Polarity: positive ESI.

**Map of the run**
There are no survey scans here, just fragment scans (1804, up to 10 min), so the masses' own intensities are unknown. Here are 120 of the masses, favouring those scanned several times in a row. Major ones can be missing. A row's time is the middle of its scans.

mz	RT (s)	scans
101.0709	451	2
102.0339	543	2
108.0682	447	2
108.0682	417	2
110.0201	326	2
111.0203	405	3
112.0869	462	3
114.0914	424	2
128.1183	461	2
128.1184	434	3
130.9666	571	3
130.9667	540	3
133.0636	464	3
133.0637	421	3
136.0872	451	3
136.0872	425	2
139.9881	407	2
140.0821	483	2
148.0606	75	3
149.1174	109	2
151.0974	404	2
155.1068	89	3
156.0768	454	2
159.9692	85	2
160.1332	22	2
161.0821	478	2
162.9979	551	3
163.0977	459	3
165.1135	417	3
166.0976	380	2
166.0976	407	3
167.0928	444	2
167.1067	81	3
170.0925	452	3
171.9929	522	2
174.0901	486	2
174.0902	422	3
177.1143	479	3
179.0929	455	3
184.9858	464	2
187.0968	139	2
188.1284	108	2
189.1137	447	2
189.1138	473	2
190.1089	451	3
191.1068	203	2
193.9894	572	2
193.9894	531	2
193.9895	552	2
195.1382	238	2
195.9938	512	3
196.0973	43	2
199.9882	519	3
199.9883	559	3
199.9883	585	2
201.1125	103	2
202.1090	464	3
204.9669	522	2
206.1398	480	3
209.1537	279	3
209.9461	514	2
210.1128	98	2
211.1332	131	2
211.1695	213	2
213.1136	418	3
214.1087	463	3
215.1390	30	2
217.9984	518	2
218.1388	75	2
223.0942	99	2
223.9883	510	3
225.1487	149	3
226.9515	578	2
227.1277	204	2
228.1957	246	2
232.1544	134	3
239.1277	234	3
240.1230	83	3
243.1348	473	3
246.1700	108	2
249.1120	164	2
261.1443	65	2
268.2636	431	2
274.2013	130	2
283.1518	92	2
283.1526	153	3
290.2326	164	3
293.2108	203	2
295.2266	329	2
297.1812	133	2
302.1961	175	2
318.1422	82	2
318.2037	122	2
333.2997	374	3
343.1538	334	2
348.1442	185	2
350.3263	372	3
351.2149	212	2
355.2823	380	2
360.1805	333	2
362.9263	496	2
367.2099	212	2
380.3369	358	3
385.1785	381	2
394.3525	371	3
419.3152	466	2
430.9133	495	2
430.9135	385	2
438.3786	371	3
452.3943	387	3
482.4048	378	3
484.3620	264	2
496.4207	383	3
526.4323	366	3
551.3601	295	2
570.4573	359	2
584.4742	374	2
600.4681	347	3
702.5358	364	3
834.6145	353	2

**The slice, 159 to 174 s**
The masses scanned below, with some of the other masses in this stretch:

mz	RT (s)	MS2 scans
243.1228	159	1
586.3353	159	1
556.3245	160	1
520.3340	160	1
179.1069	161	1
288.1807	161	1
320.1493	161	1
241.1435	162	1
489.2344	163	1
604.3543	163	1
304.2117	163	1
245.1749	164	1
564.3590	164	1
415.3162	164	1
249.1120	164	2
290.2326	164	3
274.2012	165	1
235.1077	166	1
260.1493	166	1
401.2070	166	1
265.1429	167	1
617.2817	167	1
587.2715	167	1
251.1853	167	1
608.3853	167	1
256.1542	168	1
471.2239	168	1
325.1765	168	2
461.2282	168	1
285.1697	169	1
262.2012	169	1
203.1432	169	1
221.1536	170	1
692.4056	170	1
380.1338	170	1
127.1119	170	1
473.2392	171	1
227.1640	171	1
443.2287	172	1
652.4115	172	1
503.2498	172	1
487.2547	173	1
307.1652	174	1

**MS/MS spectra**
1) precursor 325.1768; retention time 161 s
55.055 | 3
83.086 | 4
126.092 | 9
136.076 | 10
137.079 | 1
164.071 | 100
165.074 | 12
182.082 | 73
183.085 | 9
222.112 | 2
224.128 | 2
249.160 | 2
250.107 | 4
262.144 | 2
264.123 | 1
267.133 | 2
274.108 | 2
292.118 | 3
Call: Ion formula probably C16H25N2O5+. A better scan would help confirm this. Confidence 0.72.
Fragment ions:
  83.086: C6H11+
  126.092: C7H12NO+
  136.076: C8H10NO+
  164.071: C9H10NO2+
  182.082: C9H12NO3+
  250.107: C13H16NO4+ (C3H9NO lost)

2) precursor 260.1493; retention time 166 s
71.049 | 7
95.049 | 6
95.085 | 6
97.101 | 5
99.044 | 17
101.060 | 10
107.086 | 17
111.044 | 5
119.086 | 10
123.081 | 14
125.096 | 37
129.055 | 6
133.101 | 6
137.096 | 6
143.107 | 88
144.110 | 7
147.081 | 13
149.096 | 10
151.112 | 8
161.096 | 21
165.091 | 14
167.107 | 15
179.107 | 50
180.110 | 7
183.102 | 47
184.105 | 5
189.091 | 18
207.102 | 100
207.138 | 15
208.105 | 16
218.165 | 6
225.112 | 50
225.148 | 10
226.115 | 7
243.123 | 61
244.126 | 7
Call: Ion C12H22NO5+, likely [M+NH4]+ of C12H18O5; structure open. Confidence 0.99.
Fragment ions:
  71.049: C4H7O+
  95.049: C6H7O+
  95.085: C7H11+
  97.101: C7H13+
  99.044: C5H7O2+
  101.060: C5H9O2+
  107.086: C8H11+
  111.044: C6H7O2+
  119.086: C9H11+
  123.081: C8H11O+
  125.096: C8H13O+
  129.055: C6H9O3+
  133.101: C10H13+
  137.096: C9H13O+
  143.107: C8H15O2+
  147.081: C10H11O+
  149.096: C10H13O+
  151.112: C10H15O+
  161.096: C11H13O+
  165.091: C10H13O2+
  167.107: C10H15O2+ (C2H7NO3 lost)
  179.107: C11H15O2+
  183.102: C10H15O3+ (C2H7NO2 lost)
  189.091: C12H13O2+
  207.102: C12H15O3+ (2 H2O + NH3 lost)
  225.112: C12H17O4+ (H2O + NH3 lost)
  243.123: C12H19O5+ (NH3 lost)

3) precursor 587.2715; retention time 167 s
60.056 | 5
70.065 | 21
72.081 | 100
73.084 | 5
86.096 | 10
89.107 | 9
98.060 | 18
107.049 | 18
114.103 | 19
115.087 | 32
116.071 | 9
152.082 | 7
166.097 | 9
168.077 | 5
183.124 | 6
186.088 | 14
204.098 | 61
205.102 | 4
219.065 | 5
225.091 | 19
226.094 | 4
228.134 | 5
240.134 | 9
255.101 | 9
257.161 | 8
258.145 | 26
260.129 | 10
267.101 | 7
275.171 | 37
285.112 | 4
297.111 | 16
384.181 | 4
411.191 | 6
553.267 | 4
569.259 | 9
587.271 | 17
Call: Low-mass fragments fit 168.077 C7H10N3O2+, 166.097 C8H12N3O+, 152.082 C7H10N3O+, 116.071 C5H10NO2+, 115.087 C5H11N2O+, 114.103 C5H12N3+, 107.049 C7H7O+, 98.060 C5H8NO+, 89.107 C4H13N2+, 86.096 C5H12N+, 72.081 C4H10N+, 70.065 C4H8N+. Formula candidates: C29H39N4O9+ 0.22.

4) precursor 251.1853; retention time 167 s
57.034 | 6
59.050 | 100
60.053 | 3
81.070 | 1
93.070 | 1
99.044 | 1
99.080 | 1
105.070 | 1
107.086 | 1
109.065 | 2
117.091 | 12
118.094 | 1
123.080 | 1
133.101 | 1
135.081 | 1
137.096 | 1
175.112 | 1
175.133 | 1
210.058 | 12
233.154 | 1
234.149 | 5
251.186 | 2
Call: Ion C12H27O5+, likely [M+H]+ of C12H26O5; structure open. Confidence 0.98. Class: Organooxygen compounds.
Fragment ions:
  57.034: C3H5O+
  59.050: C3H7O+
  117.091: C6H13O2+
  251.186: C12H27O5+ precursor
Chance of each structure for C12H26O5 [M+H]+:
  0.48 Tetrapropylene glycol, CC(O)COC(C)COC(C)COC(C)CO
  0.05 CC(O)COCC(C)OC(C)COCC(C)O
  0.04 1-[2-[2-(2-hydroxypropoxy)propoxy]propoxy]propan-2-ol, CC(O)COCC(C)OCC(C)OCC(C)O
  0.04 CC(O)COC(C)COCC(C)OCC(C)O
  0.39 other

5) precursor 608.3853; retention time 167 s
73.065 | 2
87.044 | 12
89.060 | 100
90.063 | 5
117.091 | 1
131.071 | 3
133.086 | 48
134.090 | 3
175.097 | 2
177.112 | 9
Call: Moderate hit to HO-PEG13-OH, OCCOCCOCCOCCOCCOCCOCCOCCOCCOCCOCCOCCOCCO; C26H54O14 as [M+NH4]+. The formula is firmer than the structure.
Fragment ions:
  73.065: C4H9O+
  87.044: C4H7O2+
  89.060: C4H9O2+
  117.091: C6H13O2+
  133.086: C6H13O3+
  177.112: C8H17O4+

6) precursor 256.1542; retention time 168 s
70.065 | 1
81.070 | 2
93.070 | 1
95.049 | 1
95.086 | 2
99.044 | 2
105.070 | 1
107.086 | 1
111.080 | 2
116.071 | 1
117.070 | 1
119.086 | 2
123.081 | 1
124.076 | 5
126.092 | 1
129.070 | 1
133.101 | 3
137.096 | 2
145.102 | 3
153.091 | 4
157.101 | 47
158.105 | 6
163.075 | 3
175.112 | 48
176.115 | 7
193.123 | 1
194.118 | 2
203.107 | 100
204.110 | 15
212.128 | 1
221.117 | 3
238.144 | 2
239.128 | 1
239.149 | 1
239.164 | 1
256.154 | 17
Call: Ion formula C13H22NO4+; adduct and structure open. Confidence 1.00.
Fragment ions:
  157.101: C12H13+
  175.112: C12H15O+
  203.107: C13H15O2+ (2 H2O + NH3 lost)
  256.154: C13H22NO4+ precursor

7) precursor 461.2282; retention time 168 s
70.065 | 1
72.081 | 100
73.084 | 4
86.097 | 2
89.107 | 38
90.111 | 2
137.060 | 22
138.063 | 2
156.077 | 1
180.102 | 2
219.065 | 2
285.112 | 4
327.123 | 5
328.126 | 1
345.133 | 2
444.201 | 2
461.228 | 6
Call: Formula candidates: C24H33N2O7+ 0.84. Assuming C24H33N2O7+: assigned product ions: 327.123 C19H19O5+, 285.112 C17H17O4+, 137.060 C8H9O2+, 89.107 C4H13N2+, 72.081 C4H10N+.

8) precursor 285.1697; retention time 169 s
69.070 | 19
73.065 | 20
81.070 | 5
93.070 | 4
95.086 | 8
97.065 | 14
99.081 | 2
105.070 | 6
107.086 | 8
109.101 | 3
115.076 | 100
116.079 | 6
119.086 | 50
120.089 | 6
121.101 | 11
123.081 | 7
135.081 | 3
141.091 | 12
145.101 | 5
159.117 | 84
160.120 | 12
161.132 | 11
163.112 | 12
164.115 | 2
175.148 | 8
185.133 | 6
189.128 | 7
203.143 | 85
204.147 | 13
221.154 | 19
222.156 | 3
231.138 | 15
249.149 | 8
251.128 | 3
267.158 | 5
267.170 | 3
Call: Ion formula C15H25O5+; adduct and structure open. Confidence 0.99.
Fragment ions:
  69.070: C5H9+
  73.065: C4H9O+
  81.070: C6H9+
  93.070: C7H9+
  95.086: C7H11+
  97.065: C6H9O+
  105.070: C8H9+
  107.086: C8H11+
  115.076: C6H11O2+
  119.086: C9H11+
  121.101: C9H13+
  123.081: C8H11O+
  141.091: C8H13O2+
  145.101: C11H13+
  159.117: C12H15+
  161.132: C12H17+
  163.112: C11H15O+
  175.148: C13H19+
  185.133: C14H17+
  189.128: C13H17O+
  203.143: C14H19O+
  221.154: C14H21O2+ (CH2O2 + H2O lost)
  231.138: C15H19O2+ (3 H2O lost)
  249.149: C15H21O3+ (2 H2O lost)
  267.158: C15H23O4+ (H2O lost)

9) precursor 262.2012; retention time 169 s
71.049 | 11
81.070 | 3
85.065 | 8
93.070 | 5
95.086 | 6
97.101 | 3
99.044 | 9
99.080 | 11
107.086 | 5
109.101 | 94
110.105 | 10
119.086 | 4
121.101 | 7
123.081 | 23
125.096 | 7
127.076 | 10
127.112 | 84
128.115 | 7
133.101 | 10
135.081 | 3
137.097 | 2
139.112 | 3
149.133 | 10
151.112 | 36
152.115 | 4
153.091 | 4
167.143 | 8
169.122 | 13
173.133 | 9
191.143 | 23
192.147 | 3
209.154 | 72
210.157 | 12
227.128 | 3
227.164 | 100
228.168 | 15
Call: Ion C13H28NO4+, likely [M+NH4]+ of C13H24O4; structure open. Confidence 0.99.
Fragment ions:
  71.049: C4H7O+
  85.065: C5H9O+
  93.070: C7H9+
  95.086: C7H11+
  99.044: C5H7O2+
  99.080: C6H11O+
  107.086: C8H11+
  109.101: C8H13+
  119.086: C9H11+
  121.101: C9H13+
  123.081: C8H11O+
  125.096: C8H13O+
  127.076: C7H11O2+
  127.112: C8H15O+
  133.101: C10H13+
  149.133: C11H17+
  151.112: C10H15O+
  167.143: C11H19O+
  169.122: C10H17O2+
  173.133: C13H17+
  191.143: C13H19O+
  209.154: C13H21O2+ (2 H2O + NH3 lost)
  227.164: C13H23O3+ (H2O + NH3 lost)
Chance of each structure for C13H24O4 [M+NH4]+:
  0.11 CC(=O)CCC(O)C1(C)CCC(C(C)(C)O)O1
  0.89 other

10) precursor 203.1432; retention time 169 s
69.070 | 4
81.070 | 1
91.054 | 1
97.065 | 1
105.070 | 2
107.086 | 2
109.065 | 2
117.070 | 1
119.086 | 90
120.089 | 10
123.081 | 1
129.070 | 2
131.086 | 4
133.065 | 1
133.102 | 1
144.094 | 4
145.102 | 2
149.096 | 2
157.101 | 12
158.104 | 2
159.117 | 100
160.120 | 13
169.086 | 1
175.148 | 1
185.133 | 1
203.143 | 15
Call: Ion formula C14H19O+; adduct and structure open. Confidence 0.99.
Fragment ions:
  69.070: C5H9+
  119.086: C9H11+ (C5H8O lost)
  157.101: C12H13+ (C2H6O lost)
  159.117: C12H15+ (C2H4O lost)
  203.143: C14H19O+ precursor

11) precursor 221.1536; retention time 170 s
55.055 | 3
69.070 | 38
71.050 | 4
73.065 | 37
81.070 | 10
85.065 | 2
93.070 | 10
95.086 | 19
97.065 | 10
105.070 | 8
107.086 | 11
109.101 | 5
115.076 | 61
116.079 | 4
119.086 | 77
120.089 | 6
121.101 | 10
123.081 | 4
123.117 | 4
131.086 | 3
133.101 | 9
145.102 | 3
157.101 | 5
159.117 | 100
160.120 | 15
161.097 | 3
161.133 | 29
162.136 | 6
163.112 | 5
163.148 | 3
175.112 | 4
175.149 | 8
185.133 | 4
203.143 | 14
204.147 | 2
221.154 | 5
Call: Ion formula C14H21O2+; adduct and structure open. Confidence 1.00.
Fragment ions:
  69.070: C5H9+
  71.050: C4H7O+
  73.065: C4H9O+
  81.070: C6H9+
  93.070: C7H9+
  95.086: C7H11+
  97.065: C6H9O+
  105.070: C8H9+
  107.086: C8H11+
  109.101: C8H13+
  115.076: C6H11O2+
  119.086: C9H11+
  121.101: C9H13+
  123.081: C8H11O+ (C6H10O lost)
  133.101: C10H13+ (C4H8O2 lost)
  157.101: C12H13+
  159.117: C12H15+ (C2H6O2 lost)
  161.133: C12H17+ (C2H4O2 lost)
  163.112: C11H15O+ (C3H6O lost)
  175.149: C13H19+ (CH2O2 lost)
  203.143: C14H19O+ (H2O lost)
  221.154: C14H21O2+ precursor

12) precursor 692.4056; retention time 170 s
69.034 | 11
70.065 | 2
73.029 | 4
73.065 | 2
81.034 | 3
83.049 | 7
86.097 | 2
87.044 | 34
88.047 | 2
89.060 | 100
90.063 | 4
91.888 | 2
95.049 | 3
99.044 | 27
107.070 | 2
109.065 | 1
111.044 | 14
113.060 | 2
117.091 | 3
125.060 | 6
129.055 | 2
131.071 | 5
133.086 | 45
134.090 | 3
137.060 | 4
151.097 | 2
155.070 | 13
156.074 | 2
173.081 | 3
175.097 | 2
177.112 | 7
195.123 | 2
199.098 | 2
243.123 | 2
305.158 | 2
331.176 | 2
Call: Ion C30H62NO16+, likely [M+NH4]+ of C30H58O16; structure open. Confidence 0.96.
Fragment ions:
  69.034: C4H5O+
  73.029: C3H5O2+
  83.049: C5H7O+
  87.044: C4H7O2+
  89.060: C4H9O2+
  99.044: C5H7O2+
  111.044: C6H7O2+
  125.060: C7H9O2+
  131.071: C6H11O3+
  133.086: C6H13O3+
  155.070: C8H11O3+
  177.112: C8H17O4+

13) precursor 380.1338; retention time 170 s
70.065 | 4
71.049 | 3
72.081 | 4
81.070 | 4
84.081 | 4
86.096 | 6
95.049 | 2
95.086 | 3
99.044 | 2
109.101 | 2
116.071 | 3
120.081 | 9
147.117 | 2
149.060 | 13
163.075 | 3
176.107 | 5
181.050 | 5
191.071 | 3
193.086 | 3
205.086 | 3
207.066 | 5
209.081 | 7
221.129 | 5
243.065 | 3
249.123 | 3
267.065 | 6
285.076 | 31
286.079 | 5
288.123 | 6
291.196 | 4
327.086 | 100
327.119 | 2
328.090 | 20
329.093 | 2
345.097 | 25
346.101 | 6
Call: Ion C18H22NO8+, likely [M+NH4]+ of C18H18O8; structure open. Confidence 0.93.
Fragment ions:
  149.060: C9H9O2+
  176.107: C11H14NO+
  181.050: C9H9O4+
  207.066: C11H11O4+
  209.081: C11H13O4+
  267.065: C16H11O4+
  285.076: C16H13O5+
  288.123: C16H18NO4+ (C2H4O4 lost)
  327.086: C18H15O6+ (2 H2O + NH3 lost)
  345.097: C18H17O7+ (H2O + NH3 lost)

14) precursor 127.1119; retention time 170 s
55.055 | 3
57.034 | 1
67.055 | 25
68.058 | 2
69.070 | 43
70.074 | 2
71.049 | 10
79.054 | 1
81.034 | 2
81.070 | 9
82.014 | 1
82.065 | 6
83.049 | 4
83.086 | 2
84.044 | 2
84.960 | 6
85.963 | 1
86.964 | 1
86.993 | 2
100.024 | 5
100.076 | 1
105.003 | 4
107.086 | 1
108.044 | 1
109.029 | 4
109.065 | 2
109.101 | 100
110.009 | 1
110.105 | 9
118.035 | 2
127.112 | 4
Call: Ion formula C8H15O+; adduct and structure open. Confidence 1.00.
Fragment ions:
  67.055: C5H7+ (C3H8O lost)
  69.070: C5H9+ (C3H6O lost)
  71.049: C4H7O+ (C4H8 lost)
  81.070: C6H9+ (C2H6O lost)
  83.049: C5H7O+ (C3H8 lost)
  109.101: C8H13+ (H2O lost)
  127.112: C8H15O+ precursor
Chance of each structure for C8H14O [M+H]+:
  0.17 sulcatone, CC(=O)CCC=C(C)C
  0.05 5-Octen-2-one, CCC=CCCC(C)=O
  0.05 5-Methyl-5-hepten-2-one, CC=C(C)CCC(C)=O
  0.73 other

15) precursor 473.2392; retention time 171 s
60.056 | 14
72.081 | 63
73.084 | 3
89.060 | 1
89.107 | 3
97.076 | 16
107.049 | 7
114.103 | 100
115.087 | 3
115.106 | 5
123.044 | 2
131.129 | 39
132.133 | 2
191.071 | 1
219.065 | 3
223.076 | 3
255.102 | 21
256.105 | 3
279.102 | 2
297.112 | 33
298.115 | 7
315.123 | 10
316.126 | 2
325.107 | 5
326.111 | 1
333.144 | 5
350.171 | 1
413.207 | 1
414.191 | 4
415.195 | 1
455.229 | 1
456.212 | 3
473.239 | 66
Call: Ion C24H33N4O6+, likely [M+H]+ of C24H32N4O6; structure open. Confidence 0.94.
Fragment ions:
  72.081: C4H10N+
  97.076: C5H9N2+
  107.049: C7H7O+
  114.103: C5H12N3+
  131.129: C5H15N4+
  255.102: C16H15O3+
  297.112: C18H17O4+
  315.123: C18H19O5+
  325.107: C19H17O5+
  333.144: C17H21N2O5+
  473.239: C24H33N4O6+ precursor

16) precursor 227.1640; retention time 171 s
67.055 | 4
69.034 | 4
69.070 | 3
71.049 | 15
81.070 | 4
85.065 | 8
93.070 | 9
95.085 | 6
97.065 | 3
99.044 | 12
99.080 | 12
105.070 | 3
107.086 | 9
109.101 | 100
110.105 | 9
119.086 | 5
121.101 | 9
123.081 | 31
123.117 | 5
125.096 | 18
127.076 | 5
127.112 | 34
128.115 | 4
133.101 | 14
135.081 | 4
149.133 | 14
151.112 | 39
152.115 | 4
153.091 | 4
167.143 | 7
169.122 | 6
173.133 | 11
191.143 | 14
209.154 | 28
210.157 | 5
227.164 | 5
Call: Appears at about the same time as scan 9, and together they fit one molecule, C13H24O4, as [M+NH4]+ there and [M+H-H2O]+ here. That would make the ion C13H23O3+.
Fragment ions:
  69.034: C4H5O+
  71.049: C4H7O+
  85.065: C5H9O+
  93.070: C7H9+
  95.085: C7H11+
  99.044: C5H7O2+
  99.080: C6H11O+
  107.086: C8H11+
  109.101: C8H13+
  119.086: C9H11+
  121.101: C9H13+
  123.081: C8H11O+
  123.117: C9H15+
  125.096: C8H13O+
  127.076: C7H11O2+
  127.112: C8H15O+
  133.101: C10H13+
  149.133: C11H17+ (C2H6O3 lost)
  151.112: C10H15O+ (C3H8O2 lost)
  167.143: C11H19O+ (C2H4O2 lost)
  169.122: C10H17O2+ (C3H6O lost)
  173.133: C13H17+ (3 H2O lost)
  191.143: C13H19O+ (2 H2O lost)
  209.154: C13H21O2+ (H2O lost)
  227.164: C13H23O3+ precursor

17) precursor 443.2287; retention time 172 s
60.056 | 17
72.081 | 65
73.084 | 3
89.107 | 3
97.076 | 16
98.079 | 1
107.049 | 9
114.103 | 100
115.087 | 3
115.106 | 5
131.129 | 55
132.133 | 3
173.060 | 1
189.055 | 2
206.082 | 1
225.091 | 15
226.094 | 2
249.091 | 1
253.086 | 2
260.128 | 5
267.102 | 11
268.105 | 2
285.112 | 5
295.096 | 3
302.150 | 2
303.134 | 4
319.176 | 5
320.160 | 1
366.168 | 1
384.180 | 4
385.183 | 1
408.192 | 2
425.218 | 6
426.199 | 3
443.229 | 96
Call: Ion C23H31N4O5+, likely [M+H]+ of C23H30N4O5; structure open. Confidence 0.99.
Fragment ions:
  72.081: C4H10N+
  97.076: C5H9N2+
  107.049: C7H7O+
  114.103: C5H12N3+
  131.129: C5H15N4+
  225.091: C15H13O2+
  260.128: C15H18NO3+
  267.102: C17H15O3+
  285.112: C17H17O4+
  303.134: C16H19N2O4+
  319.176: C16H23N4O3+
  384.180: C22H26NO5+ (CH5N3 lost)
  425.218: C23H29N4O4+ (H2O lost)
  443.229: C23H31N4O5+ precursor

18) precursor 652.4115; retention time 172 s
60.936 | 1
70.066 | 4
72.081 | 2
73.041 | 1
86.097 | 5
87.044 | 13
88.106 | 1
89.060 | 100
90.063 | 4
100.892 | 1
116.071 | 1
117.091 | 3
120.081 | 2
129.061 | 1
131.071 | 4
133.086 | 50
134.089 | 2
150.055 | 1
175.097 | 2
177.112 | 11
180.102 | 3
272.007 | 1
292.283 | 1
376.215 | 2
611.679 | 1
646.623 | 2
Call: C28H58O15, [M+NH4]+: HO-PEG14-OH or an isomer (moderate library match). OCCOCCOCCOCCOCCOCCOCCOCCOCCOCCOCCOCCOCCOCCO.
Fragment ions:
  87.044: C4H7O2+
  89.060: C4H9O2+
  117.091: C6H13O2+
  131.071: C6H11O3+
  133.086: C6H13O3+
  175.097: C8H15O4+
  177.112: C8H17O4+

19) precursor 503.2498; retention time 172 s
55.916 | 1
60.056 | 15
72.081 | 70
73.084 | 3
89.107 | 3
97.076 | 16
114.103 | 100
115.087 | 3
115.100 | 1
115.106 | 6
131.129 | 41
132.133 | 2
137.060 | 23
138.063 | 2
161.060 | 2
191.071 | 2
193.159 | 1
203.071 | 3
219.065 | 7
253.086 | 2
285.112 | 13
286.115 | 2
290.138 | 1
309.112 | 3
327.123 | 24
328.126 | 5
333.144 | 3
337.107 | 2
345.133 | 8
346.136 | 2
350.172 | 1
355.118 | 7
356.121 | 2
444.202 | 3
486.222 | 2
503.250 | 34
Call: Ion C25H35N4O7+, likely [M+H]+ of C25H34N4O7; structure open. Confidence 0.95.
Fragment ions:
  72.081: C4H10N+
  97.076: C5H9N2+
  114.103: C5H12N3+
  131.129: C5H15N4+
  137.060: C8H9O2+
  219.065: C12H11O4+
  285.112: C17H17O4+
  327.123: C19H19O5+
  345.133: C19H21O6+
  355.118: C20H19O6+
  503.250: C25H35N4O7+ precursor

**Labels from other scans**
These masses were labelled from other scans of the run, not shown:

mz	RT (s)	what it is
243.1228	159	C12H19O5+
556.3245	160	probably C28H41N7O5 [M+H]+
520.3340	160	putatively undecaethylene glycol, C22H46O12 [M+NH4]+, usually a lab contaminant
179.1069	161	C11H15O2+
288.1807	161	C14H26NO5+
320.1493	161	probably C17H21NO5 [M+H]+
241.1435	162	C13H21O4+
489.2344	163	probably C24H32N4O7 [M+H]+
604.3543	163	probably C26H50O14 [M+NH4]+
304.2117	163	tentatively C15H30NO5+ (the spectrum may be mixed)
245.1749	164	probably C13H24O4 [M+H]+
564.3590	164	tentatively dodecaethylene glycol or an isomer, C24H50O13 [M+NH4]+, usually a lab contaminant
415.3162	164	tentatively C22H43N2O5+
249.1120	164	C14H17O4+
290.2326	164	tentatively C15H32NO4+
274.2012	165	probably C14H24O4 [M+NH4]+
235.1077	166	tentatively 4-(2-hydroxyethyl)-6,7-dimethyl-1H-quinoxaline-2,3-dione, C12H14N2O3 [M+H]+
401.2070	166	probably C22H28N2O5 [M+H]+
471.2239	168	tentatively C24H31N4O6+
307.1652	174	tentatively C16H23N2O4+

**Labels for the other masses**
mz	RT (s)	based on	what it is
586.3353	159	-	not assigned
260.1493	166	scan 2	probably C12H18O5 [M+NH4]+
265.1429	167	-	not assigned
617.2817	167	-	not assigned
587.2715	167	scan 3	not assigned
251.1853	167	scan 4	probably C12H26O5 [M+H]+
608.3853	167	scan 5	tentatively HO-PEG13-OH or an isomer, C26H54O14 [M+NH4]+, usually a lab contaminant
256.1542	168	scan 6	C13H22NO4+
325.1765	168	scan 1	tentatively C16H25N2O5+
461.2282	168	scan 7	not assigned
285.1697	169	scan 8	C15H25O5+
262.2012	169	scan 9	probably C13H24O4 [M+NH4]+
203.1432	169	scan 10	C14H19O+
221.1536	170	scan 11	C14H21O2+
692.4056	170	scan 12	probably C30H58O16 [M+NH4]+
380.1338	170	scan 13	probably C18H18O8 [M+NH4]+
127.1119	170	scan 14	C8H15O+
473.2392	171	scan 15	probably C24H32N4O6 [M+H]+
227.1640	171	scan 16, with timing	probably [M+H-H2O]+ of the molecule that gives 262.2012 (C13H24O4)
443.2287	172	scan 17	probably C23H30N4O5 [M+H]+
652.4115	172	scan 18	tentatively HO-PEG14-OH or an isomer, C28H58O15 [M+NH4]+, usually a lab contaminant
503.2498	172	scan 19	probably C25H34N4O7 [M+H]+
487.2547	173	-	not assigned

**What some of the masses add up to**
- At 169 s, 2 masses probably come from one molecule, C13H24O4: 262.2012 [M+NH4]+ and 227.1640 [M+H-H2O]+.